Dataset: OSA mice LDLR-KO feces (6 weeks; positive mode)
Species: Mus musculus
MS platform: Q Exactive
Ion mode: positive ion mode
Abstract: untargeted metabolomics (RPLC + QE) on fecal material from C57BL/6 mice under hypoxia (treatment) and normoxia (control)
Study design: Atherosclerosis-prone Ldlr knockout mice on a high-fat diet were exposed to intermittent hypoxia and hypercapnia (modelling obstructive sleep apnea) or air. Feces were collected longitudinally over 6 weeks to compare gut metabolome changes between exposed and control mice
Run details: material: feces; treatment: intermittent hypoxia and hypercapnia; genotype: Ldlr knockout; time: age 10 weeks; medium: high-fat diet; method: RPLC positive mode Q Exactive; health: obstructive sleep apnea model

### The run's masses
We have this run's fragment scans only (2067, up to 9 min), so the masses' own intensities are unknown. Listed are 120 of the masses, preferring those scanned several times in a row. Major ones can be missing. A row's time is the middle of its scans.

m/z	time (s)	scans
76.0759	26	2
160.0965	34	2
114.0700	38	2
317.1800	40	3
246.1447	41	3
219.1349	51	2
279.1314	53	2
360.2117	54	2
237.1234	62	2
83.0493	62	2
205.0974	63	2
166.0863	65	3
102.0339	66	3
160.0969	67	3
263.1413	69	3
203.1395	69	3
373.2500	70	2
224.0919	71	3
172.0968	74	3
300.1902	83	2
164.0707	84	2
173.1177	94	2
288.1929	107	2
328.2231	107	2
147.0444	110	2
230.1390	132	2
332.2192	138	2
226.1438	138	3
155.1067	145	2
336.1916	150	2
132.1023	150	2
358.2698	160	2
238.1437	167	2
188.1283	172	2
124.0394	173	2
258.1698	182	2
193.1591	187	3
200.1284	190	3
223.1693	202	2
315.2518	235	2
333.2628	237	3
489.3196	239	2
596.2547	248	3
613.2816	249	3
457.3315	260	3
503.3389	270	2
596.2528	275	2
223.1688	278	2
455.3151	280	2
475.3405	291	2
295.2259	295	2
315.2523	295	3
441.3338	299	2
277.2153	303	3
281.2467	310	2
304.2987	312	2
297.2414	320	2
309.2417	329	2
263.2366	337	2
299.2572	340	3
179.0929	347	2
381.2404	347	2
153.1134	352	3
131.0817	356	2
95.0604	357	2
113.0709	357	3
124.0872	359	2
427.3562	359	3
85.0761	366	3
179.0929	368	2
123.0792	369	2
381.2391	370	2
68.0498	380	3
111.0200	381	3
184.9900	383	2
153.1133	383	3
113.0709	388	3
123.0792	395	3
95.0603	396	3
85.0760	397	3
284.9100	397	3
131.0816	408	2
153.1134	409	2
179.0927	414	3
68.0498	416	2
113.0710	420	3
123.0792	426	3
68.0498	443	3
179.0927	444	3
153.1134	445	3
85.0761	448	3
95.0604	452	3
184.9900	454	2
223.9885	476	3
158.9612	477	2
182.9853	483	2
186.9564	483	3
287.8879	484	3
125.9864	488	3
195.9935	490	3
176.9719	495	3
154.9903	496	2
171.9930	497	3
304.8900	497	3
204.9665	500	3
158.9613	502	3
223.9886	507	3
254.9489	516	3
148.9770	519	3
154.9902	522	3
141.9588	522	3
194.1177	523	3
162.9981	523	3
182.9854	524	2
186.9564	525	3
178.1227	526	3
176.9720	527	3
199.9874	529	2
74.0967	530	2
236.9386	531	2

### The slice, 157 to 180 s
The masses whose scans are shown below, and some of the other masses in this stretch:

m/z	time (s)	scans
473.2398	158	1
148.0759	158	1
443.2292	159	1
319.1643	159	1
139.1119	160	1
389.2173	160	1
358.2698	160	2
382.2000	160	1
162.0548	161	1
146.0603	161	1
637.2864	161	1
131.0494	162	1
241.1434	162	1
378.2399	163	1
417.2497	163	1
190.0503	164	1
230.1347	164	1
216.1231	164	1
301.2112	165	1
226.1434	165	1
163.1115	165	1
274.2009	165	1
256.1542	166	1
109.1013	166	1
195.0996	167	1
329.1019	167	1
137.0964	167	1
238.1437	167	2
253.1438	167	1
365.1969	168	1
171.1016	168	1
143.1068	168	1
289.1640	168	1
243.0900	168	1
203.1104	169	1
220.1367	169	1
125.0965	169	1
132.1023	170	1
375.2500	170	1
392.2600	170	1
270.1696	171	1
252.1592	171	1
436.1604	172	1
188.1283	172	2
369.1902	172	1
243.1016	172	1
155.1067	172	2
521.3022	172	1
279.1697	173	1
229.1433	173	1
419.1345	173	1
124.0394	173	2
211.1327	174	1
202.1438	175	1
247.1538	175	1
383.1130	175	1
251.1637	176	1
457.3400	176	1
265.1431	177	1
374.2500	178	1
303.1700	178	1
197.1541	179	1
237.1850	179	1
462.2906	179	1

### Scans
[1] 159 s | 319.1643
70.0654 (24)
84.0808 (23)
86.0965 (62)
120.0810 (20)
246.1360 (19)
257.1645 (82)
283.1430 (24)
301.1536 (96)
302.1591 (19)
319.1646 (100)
Likely formula C17H22N2O4 ([M+H]+, ion C17H23N2O4+). This scan alone may not settle the call. Confidence 0.86.
Peak assignments: 319.1646 precursor; 301.1536 C17H21N2O3+ (H2O lost); 283.1430 C17H19N2O2+ (2 H2O lost); 257.1645 C16H21N2O+ (CH2O3 lost); 120.0810 C8H10N+; 86.0965 C5H12N+; 84.0808 C5H10N+; 70.0654 C4H8N+

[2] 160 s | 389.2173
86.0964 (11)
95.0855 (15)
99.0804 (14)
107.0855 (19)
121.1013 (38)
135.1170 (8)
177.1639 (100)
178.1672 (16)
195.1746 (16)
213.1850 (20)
Neutral losses: C6H8O6 to 213.1850. Fragments with one fitting formula: 135.1170 C10H15+, 107.0855 C8H11+, 95.0855 C7H11+, 86.0964 C5H12N+. Formula candidates: C20H29N4O4+ 0.14.

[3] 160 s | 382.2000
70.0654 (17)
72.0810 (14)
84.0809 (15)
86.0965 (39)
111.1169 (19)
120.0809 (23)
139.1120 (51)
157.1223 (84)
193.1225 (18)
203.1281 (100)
Fragments with one fitting formula: 120.0809 C8H10N+, 111.1169 C8H15+, 86.0965 C5H12N+, 84.0809 C5H10N+, 72.0810 C4H10N+, 70.0654 C4H8N+. Formula candidates: C23H28NO4+ 0.42.

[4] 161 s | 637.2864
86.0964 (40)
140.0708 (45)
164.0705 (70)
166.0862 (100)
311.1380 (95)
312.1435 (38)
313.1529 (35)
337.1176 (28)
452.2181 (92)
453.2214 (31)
Tentative composition C33H41N4O9+. Confidence 0.74.
Peak assignments: 452.2181 C25H30N3O5+; 337.1176 C19H17N2O4+; 311.1380 C18H19N2O3+; 166.0862 C9H12NO2+; 164.0705 C9H10NO2+; 140.0708 C7H10NO2+; 86.0964 C5H12N+

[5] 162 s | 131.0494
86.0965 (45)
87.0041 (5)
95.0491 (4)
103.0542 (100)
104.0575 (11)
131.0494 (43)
Neutral losses: CO to 103.0542. Fragments with one fitting formula: 103.0542 C8H7+.

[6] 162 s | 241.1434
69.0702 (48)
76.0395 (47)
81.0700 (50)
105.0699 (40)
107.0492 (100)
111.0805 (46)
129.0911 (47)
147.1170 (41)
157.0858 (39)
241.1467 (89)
Fragments with one fitting formula: 147.1170 C11H15+, 105.0699 C8H9+, 81.0700 C6H9+, 76.0395 C2H6NO2+, 69.0702 C5H9+.

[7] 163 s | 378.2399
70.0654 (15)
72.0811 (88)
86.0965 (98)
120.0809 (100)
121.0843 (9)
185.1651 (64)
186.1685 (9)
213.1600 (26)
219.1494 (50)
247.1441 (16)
Likely formula C20H31N3O4 ([M+H]+, ion C20H32N3O4+). Confidence 0.96. Class: Polypeptides.
Peak assignments: 247.1441 C14H19N2O2+; 219.1494 C13H19N2O+; 213.1600 C11H21N2O2+; 185.1651 C10H21N2O+; 120.0809 C8H10N+; 86.0965 C5H12N+; 72.0811 C4H10N+; 70.0654 C4H8N+
Structure candidates for C20H31N3O4 [M+H]+, most likely first: Val-Leu-Phe, CC(C)CC(NC(=O)C(N)C(C)C)C(=O)NC(Cc1ccccc1)C(=O)O (19%); Val-Ile-Phe, CCC(C)C(NC(=O)C(N)C(C)C)C(=O)NC(Cc1ccccc1)C(=O)O (8%); other (73%)

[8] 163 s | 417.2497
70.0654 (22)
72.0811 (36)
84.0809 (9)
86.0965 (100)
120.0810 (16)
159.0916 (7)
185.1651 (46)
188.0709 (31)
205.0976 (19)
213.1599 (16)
Tentatively CCC(C)C(N)C(=O)NC(C(=O)NC(Cc1c[nH]c2ccccc12)C(=O)O)C(C)C or a related isomer (C22H32N4O4, [M+H]+). Confidence 0.53. Class: Polypeptides.
Peak assignments: 213.1599 C11H21N2O2+; 205.0976 C11H13N2O2+; 188.0709 C11H10NO2+; 185.1651 C10H21N2O+; 159.0916 C10H11N2+; 120.0810 C8H10N+; 86.0965 C5H12N+; 84.0809 C5H10N+; 72.0811 C4H10N+; 70.0654 C4H8N+
Structure candidates for C22H32N4O4 [M+H]+, most likely first: CCC(C)C(N)C(=O)NC(C(=O)NC(Cc1c[nH]c2ccccc12)C(=O)O)C(C)C (15%); CCC(C)C(NC(=O)C(N)C(C)C)C(=O)NC(Cc1c[nH]c2ccccc12)C(=O)O (8%); CC(C)CC(N)C(=O)NC(C(=O)NC(Cc1c[nH]c2ccccc12)C(=O)O)C(C)C (8%); other (69%)

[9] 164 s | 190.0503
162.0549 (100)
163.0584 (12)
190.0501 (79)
[M+H]+ of C10H7NO3, probably Kynurenic acid, O=C(O)c1cc(=O)c2ccccc2[nH]1. Confidence 0.79. Class: Quinolines and derivatives.
Peak assignments: 190.0501 precursor; 162.0549 C9H8NO2+ (CO lost)
Structure candidates for C10H7NO3 [M+H]+, most likely first: Kynurenic acid, O=C(O)c1cc(=O)c2ccccc2[nH]1 (79%); 8-hydroxy-2-quinolinecarboxylic acid, O=C(O)c1ccc2cccc(O)c2n1 (5%); other (16%)

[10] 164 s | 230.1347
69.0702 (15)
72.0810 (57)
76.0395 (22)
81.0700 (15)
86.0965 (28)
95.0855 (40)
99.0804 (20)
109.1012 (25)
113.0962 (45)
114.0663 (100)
Fragments with one fitting formula: 86.0965 C5H12N+, 76.0395 C2H6NO2+, 72.0810 C4H10N+.

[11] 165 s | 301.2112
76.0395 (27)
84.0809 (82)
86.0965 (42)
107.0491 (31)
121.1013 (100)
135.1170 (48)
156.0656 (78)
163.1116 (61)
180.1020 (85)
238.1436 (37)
Fragments with one fitting formula: 135.1170 C10H15+, 86.0965 C5H12N+, 84.0809 C5H10N+, 76.0395 C2H6NO2+. Formula candidates: C15H29N2O4+ 0.24.

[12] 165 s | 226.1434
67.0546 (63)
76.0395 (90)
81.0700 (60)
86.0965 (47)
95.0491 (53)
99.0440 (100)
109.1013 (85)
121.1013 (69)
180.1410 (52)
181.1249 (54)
Composition C12H20NO3+; not identified further. Confidence 1.00. Class: Carboxylic acids and derivatives.
Peak assignments: 109.1013 C8H13+; 99.0440 C5H7O2+; 95.0491 C6H7O+; 86.0965 C5H12N+; 81.0700 C6H9+; 76.0395 C2H6NO2+; 67.0546 C5H7+
Structure candidates for C12H19NO3 [M+H]+, most likely first: 2-(3,7-dimethylocta-2,6-dienoylamino)acetic acid, CC(C)=CCCC(C)=CC(=O)NCC(=O)O (in silico) (12%); (2-amino-2-oxoethyl) 3,7-dimethylocta-2,6-dienoate, CC(C)=CCCC(C)=CC(=O)OCC(N)=O (3%); 2-(2-aminoacetyl)-3,7-dimethylocta-2,6-dienoic acid, CC(C)=CCCC(C)=C(C(=O)O)C(=O)CN (3%); other (82%)

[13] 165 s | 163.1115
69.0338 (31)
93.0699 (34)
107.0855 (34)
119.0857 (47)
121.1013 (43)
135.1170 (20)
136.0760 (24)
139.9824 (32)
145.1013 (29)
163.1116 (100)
Composition C11H15O+; not identified further. Confidence 1.00.
Peak assignments: 163.1116 precursor; 145.1013 C11H13+ (H2O lost); 135.1170 C10H15+ (CO lost); 119.0857 C9H11+ (C2H4O lost); 107.0855 C8H11+ (C3H4O lost); 93.0699 C7H9+ (C4H6O lost); 69.0338 C4H5O+ (C7H10 lost)

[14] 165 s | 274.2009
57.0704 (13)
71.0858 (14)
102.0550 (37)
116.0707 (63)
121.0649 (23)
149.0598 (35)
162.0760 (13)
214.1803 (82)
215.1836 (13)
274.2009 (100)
Likely formula C14H27NO4 ([M+H]+, ion C14H28NO4+). Confidence 0.86. Class: Carboxylic acids and derivatives.
Peak assignments: 274.2009 precursor; 214.1803 C12H24NO2+ (C2H4O2 lost); 162.0760 C6H12NO4+; 149.0598 C9H9O2+; 121.0649 C8H9O+; 116.0707 C5H10NO2+; 102.0550 C4H8NO2+; 71.0858 C5H11+; 57.0704 C4H9+

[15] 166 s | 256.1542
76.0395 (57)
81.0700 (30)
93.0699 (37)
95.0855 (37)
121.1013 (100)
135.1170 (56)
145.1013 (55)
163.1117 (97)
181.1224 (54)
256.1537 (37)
Composition C13H22NO4+; not identified further. Confidence 1.00. Class: Carboxylic acids and derivatives.
Peak assignments: 256.1537 precursor; 181.1224 C11H17O2+ (C2H5NO2 lost); 163.1117 C11H15O+ (C2H7NO3 lost); 145.1013 C11H13+; 135.1170 C10H15+; 95.0855 C7H11+; 93.0699 C7H9+; 81.0700 C6H9+; 76.0395 C2H6NO2+

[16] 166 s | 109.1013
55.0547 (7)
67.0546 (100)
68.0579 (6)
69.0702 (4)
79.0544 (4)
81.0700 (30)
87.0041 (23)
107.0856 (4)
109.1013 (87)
Composition C8H13+; not identified further. Confidence 1.00.
Peak assignments: 109.1013 precursor; 81.0700 C6H9+ (C2H4 lost); 79.0544 C6H7+ (C2H6 lost); 67.0546 C5H7+ (C3H6 lost); 55.0547 C4H7+ (C4H6 lost)

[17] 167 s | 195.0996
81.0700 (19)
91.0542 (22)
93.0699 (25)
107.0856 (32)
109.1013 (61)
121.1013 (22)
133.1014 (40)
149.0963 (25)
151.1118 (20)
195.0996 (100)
Fragments with one fitting formula: 109.1013 C8H13+, 93.0699 C7H9+, 91.0542 C7H7+, 81.0700 C6H9+.

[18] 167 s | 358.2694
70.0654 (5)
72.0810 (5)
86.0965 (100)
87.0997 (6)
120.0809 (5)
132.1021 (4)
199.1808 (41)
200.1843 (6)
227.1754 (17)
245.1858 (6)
Likely formula C18H35N3O4 ([M+H]+, ion C18H36N3O4+). Confidence 0.97.
Peak assignments: 245.1858 C12H25N2O3+; 227.1754 C12H23N2O2+; 199.1808 C11H23N2O+; 120.0809 C8H10N+; 86.0965 C5H12N+; 72.0810 C4H10N+; 70.0654 C4H8N+
Structure candidates for C18H35N3O4 [M+H]+, most likely first: Leu-leu-leu, CC(C)CC(N)C(=O)NC(CC(C)C)C(=O)NC(CC(C)C)C(=O)O (15%); Ile-Ile-Ile, CCC(C)C(N)C(=O)NC(C(=O)NC(C(=O)O)C(C)CC)C(C)CC (4%); other (81%)

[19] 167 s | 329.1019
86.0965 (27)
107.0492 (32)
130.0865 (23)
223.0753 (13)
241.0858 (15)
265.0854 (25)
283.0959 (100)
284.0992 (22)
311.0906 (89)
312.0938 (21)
Neutral losses: H2O to 311.0906, CH2O2 to 283.0959, CH2O2 + H2O to 265.0854. Fragments with one fitting formula: 86.0965 C5H12N+.

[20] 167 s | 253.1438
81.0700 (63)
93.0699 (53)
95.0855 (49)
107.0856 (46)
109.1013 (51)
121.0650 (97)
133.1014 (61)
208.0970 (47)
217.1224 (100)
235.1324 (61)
Neutral losses: H2O to 235.1324, 2 H2O to 217.1224, C6H10O4 to 107.0856. Fragments with one fitting formula: 133.1014 C10H13+, 109.1013 C8H13+, 107.0856 C8H11+, 95.0855 C7H11+, 93.0699 C7H9+, 81.0700 C6H9+.

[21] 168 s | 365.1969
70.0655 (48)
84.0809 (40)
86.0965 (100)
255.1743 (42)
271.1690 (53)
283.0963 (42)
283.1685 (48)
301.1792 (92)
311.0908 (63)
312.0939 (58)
Fragments with one fitting formula: 86.0965 C5H12N+, 84.0809 C5H10N+, 70.0655 C4H8N+.

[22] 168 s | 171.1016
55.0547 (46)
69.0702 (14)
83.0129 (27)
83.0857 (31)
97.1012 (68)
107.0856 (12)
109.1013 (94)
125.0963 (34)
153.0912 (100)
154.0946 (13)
Composition C9H15O3+; not identified further. Confidence 1.00.
Peak assignments: 153.0912 C9H13O2+ (H2O lost); 125.0963 C8H13O+ (CH2O2 lost); 109.1013 C8H13+ (CH2O3 lost); 107.0856 C8H11+ (CH2O2 + H2O lost); 97.1012 C7H13+ (C2H2O3 lost); 83.0857 C6H11+ (C3H4O3 lost); 83.0129 C4H3O2+ (C5H12O lost); 69.0702 C5H9+; 55.0547 C4H7+

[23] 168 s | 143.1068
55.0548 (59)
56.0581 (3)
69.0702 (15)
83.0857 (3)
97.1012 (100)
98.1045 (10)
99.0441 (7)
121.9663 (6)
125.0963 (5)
Composition C8H15O2+; not identified further. Confidence 1.00.
Peak assignments: 125.0963 C8H13O+ (H2O lost); 99.0441 C5H7O2+ (C3H8 lost); 97.1012 C7H13+ (CH2O2 lost); 69.0702 C5H9+ (C3H6O2 lost); 55.0548 C4H7+ (C4H8O2 lost)

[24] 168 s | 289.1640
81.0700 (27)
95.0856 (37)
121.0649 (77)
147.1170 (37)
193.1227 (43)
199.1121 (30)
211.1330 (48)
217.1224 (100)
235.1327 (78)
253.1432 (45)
Neutral losses: 2 H2O to 253.1432, 3 H2O to 235.1327. Fragments with one fitting formula: 147.1170 C11H15+, 95.0856 C7H11+, 81.0700 C6H9+.

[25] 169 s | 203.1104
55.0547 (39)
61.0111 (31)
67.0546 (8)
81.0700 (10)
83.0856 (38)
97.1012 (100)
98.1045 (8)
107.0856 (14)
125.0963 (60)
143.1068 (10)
Composition C10H19O2S+; not identified further. Confidence 0.98.
Peak assignments: 143.1068 C8H15O2+ (C2H4S lost); 125.0963 C8H13O+ (C2H6OS lost); 107.0856 C8H11+; 97.1012 C7H13+; 83.0856 C6H11+; 81.0700 C6H9+; 67.0546 C5H7+; 61.0111 C2H5S+; 55.0547 C4H7+

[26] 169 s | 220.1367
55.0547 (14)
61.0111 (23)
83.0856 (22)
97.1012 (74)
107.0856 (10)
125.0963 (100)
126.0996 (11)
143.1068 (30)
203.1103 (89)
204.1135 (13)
Composition C10H22NO2S+; not identified further. Confidence 0.96. Class: Lactones.
Peak assignments: 203.1103 C10H19O2S+ (NH3 lost); 143.1068 C8H15O2+ (C2H7NS lost); 125.0963 C8H13O+; 107.0856 C8H11+; 97.1012 C7H13+; 83.0856 C6H11+; 61.0111 C2H5S+; 55.0547 C4H7+

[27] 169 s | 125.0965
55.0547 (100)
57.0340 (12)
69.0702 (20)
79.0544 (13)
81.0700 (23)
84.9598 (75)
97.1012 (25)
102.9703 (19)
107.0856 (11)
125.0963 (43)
Likely formula C8H12O ([M+H]+, ion C8H13O+). Confidence 0.77.
Peak assignments: 125.0963 precursor; 107.0856 C8H11+ (H2O lost); 97.1012 C7H13+ (CO lost); 81.0700 C6H9+ (C2H4O lost); 79.0544 C6H7+ (C2H6O lost); 69.0702 C5H9+ (C3H4O lost); 57.0340 C3H5O+ (C5H8 lost); 55.0547 C4H7+ (C4H6O lost)

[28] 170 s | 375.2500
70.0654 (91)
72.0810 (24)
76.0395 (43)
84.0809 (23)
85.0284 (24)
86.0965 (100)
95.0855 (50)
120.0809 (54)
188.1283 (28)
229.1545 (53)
Fragments with one fitting formula: 120.0809 C8H10N+, 95.0855 C7H11+, 86.0965 C5H12N+, 85.0284 C4H5O2+, 84.0809 C5H10N+, 76.0395 C2H6NO2+, 72.0810 C4H10N+, 70.0654 C4H8N+.

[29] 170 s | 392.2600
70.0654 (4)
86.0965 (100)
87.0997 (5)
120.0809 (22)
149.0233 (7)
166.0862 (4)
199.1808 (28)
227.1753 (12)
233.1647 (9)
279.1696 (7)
Fragments with one fitting formula: 120.0809 C8H10N+, 86.0965 C5H12N+.

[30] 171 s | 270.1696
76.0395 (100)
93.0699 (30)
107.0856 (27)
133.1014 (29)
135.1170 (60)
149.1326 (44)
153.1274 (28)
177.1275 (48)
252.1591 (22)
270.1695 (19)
Likely formula C14H23NO4 ([M+H]+, ion C14H24NO4+). Confidence 0.71. Class: Carboxylic acids and derivatives.
Peak assignments: 270.1695 precursor; 252.1591 C14H22NO3+ (H2O lost); 177.1275 C12H17O+ (C2H7NO3 lost); 153.1274 C10H17O+; 149.1326 C11H17+; 135.1170 C10H15+; 133.1014 C10H13+; 107.0856 C8H11+; 93.0699 C7H9+; 76.0395 C2H6NO2+
Structure candidates for C14H23NO4 [M+H]+, most likely first: CCCCCC1C(=O)CCC1CC(=O)NCC(=O)O (in silico) (12%); other (88%)

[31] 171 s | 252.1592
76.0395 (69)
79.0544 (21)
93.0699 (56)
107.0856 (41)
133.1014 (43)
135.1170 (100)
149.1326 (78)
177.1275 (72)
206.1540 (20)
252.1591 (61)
Elutes with scan 30, and the two masses fit one molecule, C14H23NO4, as [M+H]+ there and [M+H-H2O]+ here. So this ion is probably C14H22NO3+.
Peak assignments: 252.1591 precursor; 206.1540 C13H20NO+ (CH2O2 lost); 177.1275 C12H17O+ (C2H5NO2 lost); 149.1326 C11H17+; 135.1170 C10H15+; 133.1014 C10H13+; 107.0856 C8H11+; 93.0699 C7H9+; 79.0544 C6H7+; 76.0395 C2H6NO2+

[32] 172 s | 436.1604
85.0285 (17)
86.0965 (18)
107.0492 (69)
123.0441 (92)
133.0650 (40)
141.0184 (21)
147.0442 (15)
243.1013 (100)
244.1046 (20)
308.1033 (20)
Likely formula C21H22O9 ([M+NH4]+, ion C21H26NO9+). Confidence 0.97. Class: Isoflavonoids.
Peak assignments: 243.1013 C15H15O3+; 147.0442 C9H7O2+; 141.0184 C6H5O4+; 133.0650 C9H9O+; 123.0441 C7H7O2+; 107.0492 C7H7O+; 85.0285 C4H5O2+
Structure candidates for C21H22O9 [M+NH4]+, most likely first: Equol 7-O-glucuronide, O=C(O)C1OC(Oc2ccc3c(c2)OCC(c2ccc(O)cc2)C3)C(O)C(O)C1O (27%); Equol 4'-O-glucuronide, O=C(O)C1OC(Oc2ccc(C3COc4cc(O)ccc4C3)cc2)C(O)C(O)C1O (9%); other (64%)

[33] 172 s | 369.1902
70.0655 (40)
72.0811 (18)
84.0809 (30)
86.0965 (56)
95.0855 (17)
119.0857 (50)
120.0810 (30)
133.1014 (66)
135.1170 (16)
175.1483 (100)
Fragments with one fitting formula: 135.1170 C10H15+, 133.1014 C10H13+, 120.0810 C8H10N+, 119.0857 C9H11+, 95.0855 C7H11+, 86.0965 C5H12N+, 84.0809 C5H10N+, 72.0811 C4H10N+, 70.0655 C4H8N+.

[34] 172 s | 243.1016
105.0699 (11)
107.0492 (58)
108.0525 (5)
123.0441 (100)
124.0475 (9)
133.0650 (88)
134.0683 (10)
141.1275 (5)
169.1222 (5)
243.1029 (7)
Level 2: Equol | C15H14O3 | [M+H]+ | Oc1ccc(C2COc3cc(O)ccc3C2)cc1. (Phenylpropanoids and polyketides > Isoflavonoids).
Peak assignments: 243.1029 precursor; 133.0650 C9H9O+; 123.0441 C7H7O2+; 107.0492 C7H7O+ hydroxybenzyl; 105.0699 C8H9+

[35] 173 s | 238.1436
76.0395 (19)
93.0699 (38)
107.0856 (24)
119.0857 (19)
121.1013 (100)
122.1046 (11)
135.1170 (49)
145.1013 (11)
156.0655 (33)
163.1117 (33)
Composition C13H20NO3+; not identified further. Confidence 0.99. Class: Carboxylic acids and derivatives.
Peak assignments: 163.1117 C11H15O+ (C2H5NO2 lost); 156.0655 C7H10NO3+ (C6H10 lost); 145.1013 C11H13+ (C2H7NO3 lost); 135.1170 C10H15+; 119.0857 C9H11+; 107.0856 C8H11+; 93.0699 C7H9+; 76.0395 C2H6NO2+

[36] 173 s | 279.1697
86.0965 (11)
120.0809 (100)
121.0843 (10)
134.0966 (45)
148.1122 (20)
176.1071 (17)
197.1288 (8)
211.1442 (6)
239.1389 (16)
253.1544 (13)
Likely formula C15H22N2O3 ([M+H]+, ion C15H23N2O3+). Confidence 0.99. Class: Carboxylic acids and derivatives.
Peak assignments: 253.1544 C13H21N2O3+ (C2H2 lost); 239.1389 C12H19N2O3+ (C3H4 lost); 211.1442 C11H19N2O2+ (C4H4O lost); 197.1288 C10H17N2O2+ (C5H6O lost); 176.1071 C11H14NO+; 148.1122 C10H14N+; 134.0966 C9H12N+; 120.0809 C8H10N+; 86.0965 C5H12N+

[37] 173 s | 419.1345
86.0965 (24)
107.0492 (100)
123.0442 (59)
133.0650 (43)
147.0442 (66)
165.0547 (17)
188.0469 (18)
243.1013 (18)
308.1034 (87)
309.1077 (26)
Comes out with scan 32, and the two masses fit one molecule, C21H22O9, as [M+NH4]+ there and [M+H]+ here. From this scan alone: Neutral losses: C6H8O6 to 243.1013. Fragments with one fitting formula: 86.0965 C5H12N+.

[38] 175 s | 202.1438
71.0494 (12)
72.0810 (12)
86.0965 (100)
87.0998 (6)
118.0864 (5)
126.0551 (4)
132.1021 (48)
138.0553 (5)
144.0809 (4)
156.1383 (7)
Likely formula C10H19NO3 ([M+H]+, ion C10H20NO3+). Confidence 0.96. Class: Carboxylic acids and derivatives.
Peak assignments: 156.1383 C9H18NO+ (CH2O2 lost); 132.1021 C6H14NO2+ (C4H6O lost); 118.0864 C5H12NO2+ (C5H8O lost); 86.0965 C5H12N+; 72.0810 C4H10N+; 71.0494 C4H7O+

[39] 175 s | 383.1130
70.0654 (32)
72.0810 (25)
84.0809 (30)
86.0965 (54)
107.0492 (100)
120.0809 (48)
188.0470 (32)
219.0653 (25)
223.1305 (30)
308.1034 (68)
Comes out with scan 32, and together they fit one molecule, C21H22O9, as [M+NH4]+ there and [M+H-2H2O]+ here. Without that clue: Fragments with one fitting formula: 120.0809 C8H10N+, 86.0965 C5H12N+, 84.0809 C5H10N+, 72.0810 C4H10N+, 70.0654 C4H8N+.

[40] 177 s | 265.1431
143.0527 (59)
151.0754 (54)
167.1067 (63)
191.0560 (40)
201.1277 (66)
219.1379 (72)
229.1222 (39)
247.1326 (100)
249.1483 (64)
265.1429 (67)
Composition C15H21O4+; not identified further. Confidence 1.00.
Peak assignments: 265.1429 precursor; 247.1326 C15H19O3+ (H2O lost); 229.1222 C15H17O2+ (2 H2O lost); 219.1379 C14H19O2+ (CH2O2 lost); 201.1277 C14H17O+ (CH2O2 + H2O lost); 167.1067 C10H15O2+ (C5H6O2 lost); 151.0754 C9H11O2+

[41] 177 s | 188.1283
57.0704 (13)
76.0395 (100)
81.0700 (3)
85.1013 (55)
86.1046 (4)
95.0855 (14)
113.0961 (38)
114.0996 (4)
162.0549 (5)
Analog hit: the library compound | CCCCCCC(=O)NC(C)C(=O)O | [M+H]+ | delta -14.0157 | -CH2. Likely C9H17NO3, observed as [M+H]+. Suggests one CH2 fewer (demethylated form or lower homolog).
Peak assignments: 113.0961 C7H13O+ (C2H5NO2 lost); 95.0855 C7H11+ (C2H7NO3 lost); 85.1013 C6H13+; 81.0700 C6H9+; 76.0395 C2H6NO2+

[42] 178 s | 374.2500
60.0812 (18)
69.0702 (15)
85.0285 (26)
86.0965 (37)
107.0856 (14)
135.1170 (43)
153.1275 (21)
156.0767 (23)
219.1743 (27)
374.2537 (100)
Fragments with one fitting formula: 135.1170 C10H15+, 107.0856 C8H11+, 86.0965 C5H12N+, 85.0285 C4H5O2+, 69.0702 C5H9+, 60.0812 C3H10N+.

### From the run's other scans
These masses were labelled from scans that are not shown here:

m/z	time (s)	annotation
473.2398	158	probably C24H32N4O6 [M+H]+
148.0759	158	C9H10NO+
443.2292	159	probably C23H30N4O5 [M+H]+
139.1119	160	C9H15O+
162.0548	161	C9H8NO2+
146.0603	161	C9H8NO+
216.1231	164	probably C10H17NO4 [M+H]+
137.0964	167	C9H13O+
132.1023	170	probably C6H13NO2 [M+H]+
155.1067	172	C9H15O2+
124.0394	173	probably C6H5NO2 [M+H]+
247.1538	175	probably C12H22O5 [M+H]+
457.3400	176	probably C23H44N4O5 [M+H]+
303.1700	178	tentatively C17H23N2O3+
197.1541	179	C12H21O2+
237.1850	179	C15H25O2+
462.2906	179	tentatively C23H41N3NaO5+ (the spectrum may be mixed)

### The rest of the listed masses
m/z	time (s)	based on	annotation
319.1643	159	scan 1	probably C17H22N2O4 [M+H]+
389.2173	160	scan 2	unknown
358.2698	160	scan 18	probably C18H35N3O4 [M+H]+
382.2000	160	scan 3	unknown
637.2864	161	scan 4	tentatively C33H41N4O9+
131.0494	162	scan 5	unknown
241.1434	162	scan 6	unknown
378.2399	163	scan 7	probably C20H31N3O4 [M+H]+
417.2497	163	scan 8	tentatively CCC(C)C(N)C(=O)NC(C(=O)NC(Cc1c[nH]c2ccccc12)C(=O)O)C(C)C or an isomer, C22H32N4O4 [M+H]+
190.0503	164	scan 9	likely Kynurenic acid, C10H7NO3 [M+H]+
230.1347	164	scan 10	unknown
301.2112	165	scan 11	unknown
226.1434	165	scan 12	C12H20NO3+
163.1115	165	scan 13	C11H15O+
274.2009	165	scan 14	probably C14H27NO4 [M+H]+
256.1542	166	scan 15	C13H22NO4+
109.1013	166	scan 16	C8H13+
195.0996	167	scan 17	unknown
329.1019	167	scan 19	unknown
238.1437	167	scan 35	C13H20NO3+
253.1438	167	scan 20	unknown
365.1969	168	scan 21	unknown
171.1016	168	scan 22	C9H15O3+
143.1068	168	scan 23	C8H15O2+
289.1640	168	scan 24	unknown
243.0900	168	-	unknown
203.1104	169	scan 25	C10H19O2S+
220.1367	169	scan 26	C10H22NO2S+
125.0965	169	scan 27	probably C8H12O [M+H]+
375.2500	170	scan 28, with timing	probably [2M+H]+ of the molecule that gives 188.1283 (C9H17NO3)
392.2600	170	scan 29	unknown
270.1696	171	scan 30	probably C14H23NO4 [M+H]+
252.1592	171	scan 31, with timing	probably [M+H-H2O]+ of the molecule that gives 270.1696 (C14H23NO4)
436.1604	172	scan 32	probably C21H22O9 [M+NH4]+
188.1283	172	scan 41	probably C9H17NO3 [M+H]+
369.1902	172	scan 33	unknown
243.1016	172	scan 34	putatively Equol, C15H14O3 [M+H]+
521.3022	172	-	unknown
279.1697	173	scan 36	probably C15H22N2O3 [M+H]+
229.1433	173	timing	probably [M+H-H2O]+ of the molecule that gives 247.1538 (C12H22O5)
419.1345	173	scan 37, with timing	probably [M+H]+ of the molecule that gives 436.1604 (C21H22O9)
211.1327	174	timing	probably [M+H-2H2O]+ of the molecule that gives 247.1538 (C12H22O5)
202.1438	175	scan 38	probably C10H19NO3 [M+H]+
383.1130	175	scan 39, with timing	probably [M+H-2H2O]+ of the molecule that gives 436.1604 (C21H22O9)
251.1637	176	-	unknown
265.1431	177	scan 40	C15H21O4+
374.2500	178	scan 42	unknown

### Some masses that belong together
- At 171 s, 2 masses probably come from one molecule, C14H23NO4: 270.1696 [M+H]+ and 252.1592 [M+H-H2O]+.
- At 172 s, 3 masses probably come from one molecule, C21H22O9: 436.1604 [M+NH4]+, 419.1345 [M+H]+ and 383.1130 [M+H-2H2O]+.
- At 172 s, 2 masses probably come from one molecule, C9H17NO3: 188.1283 [M+H]+ and 375.2500 [2M+H]+.
- At 175 s, 3 masses probably come from one molecule, C12H22O5: 247.1538 [M+H]+, 229.1433 [M+H-H2O]+ and 211.1327 [M+H-2H2O]+.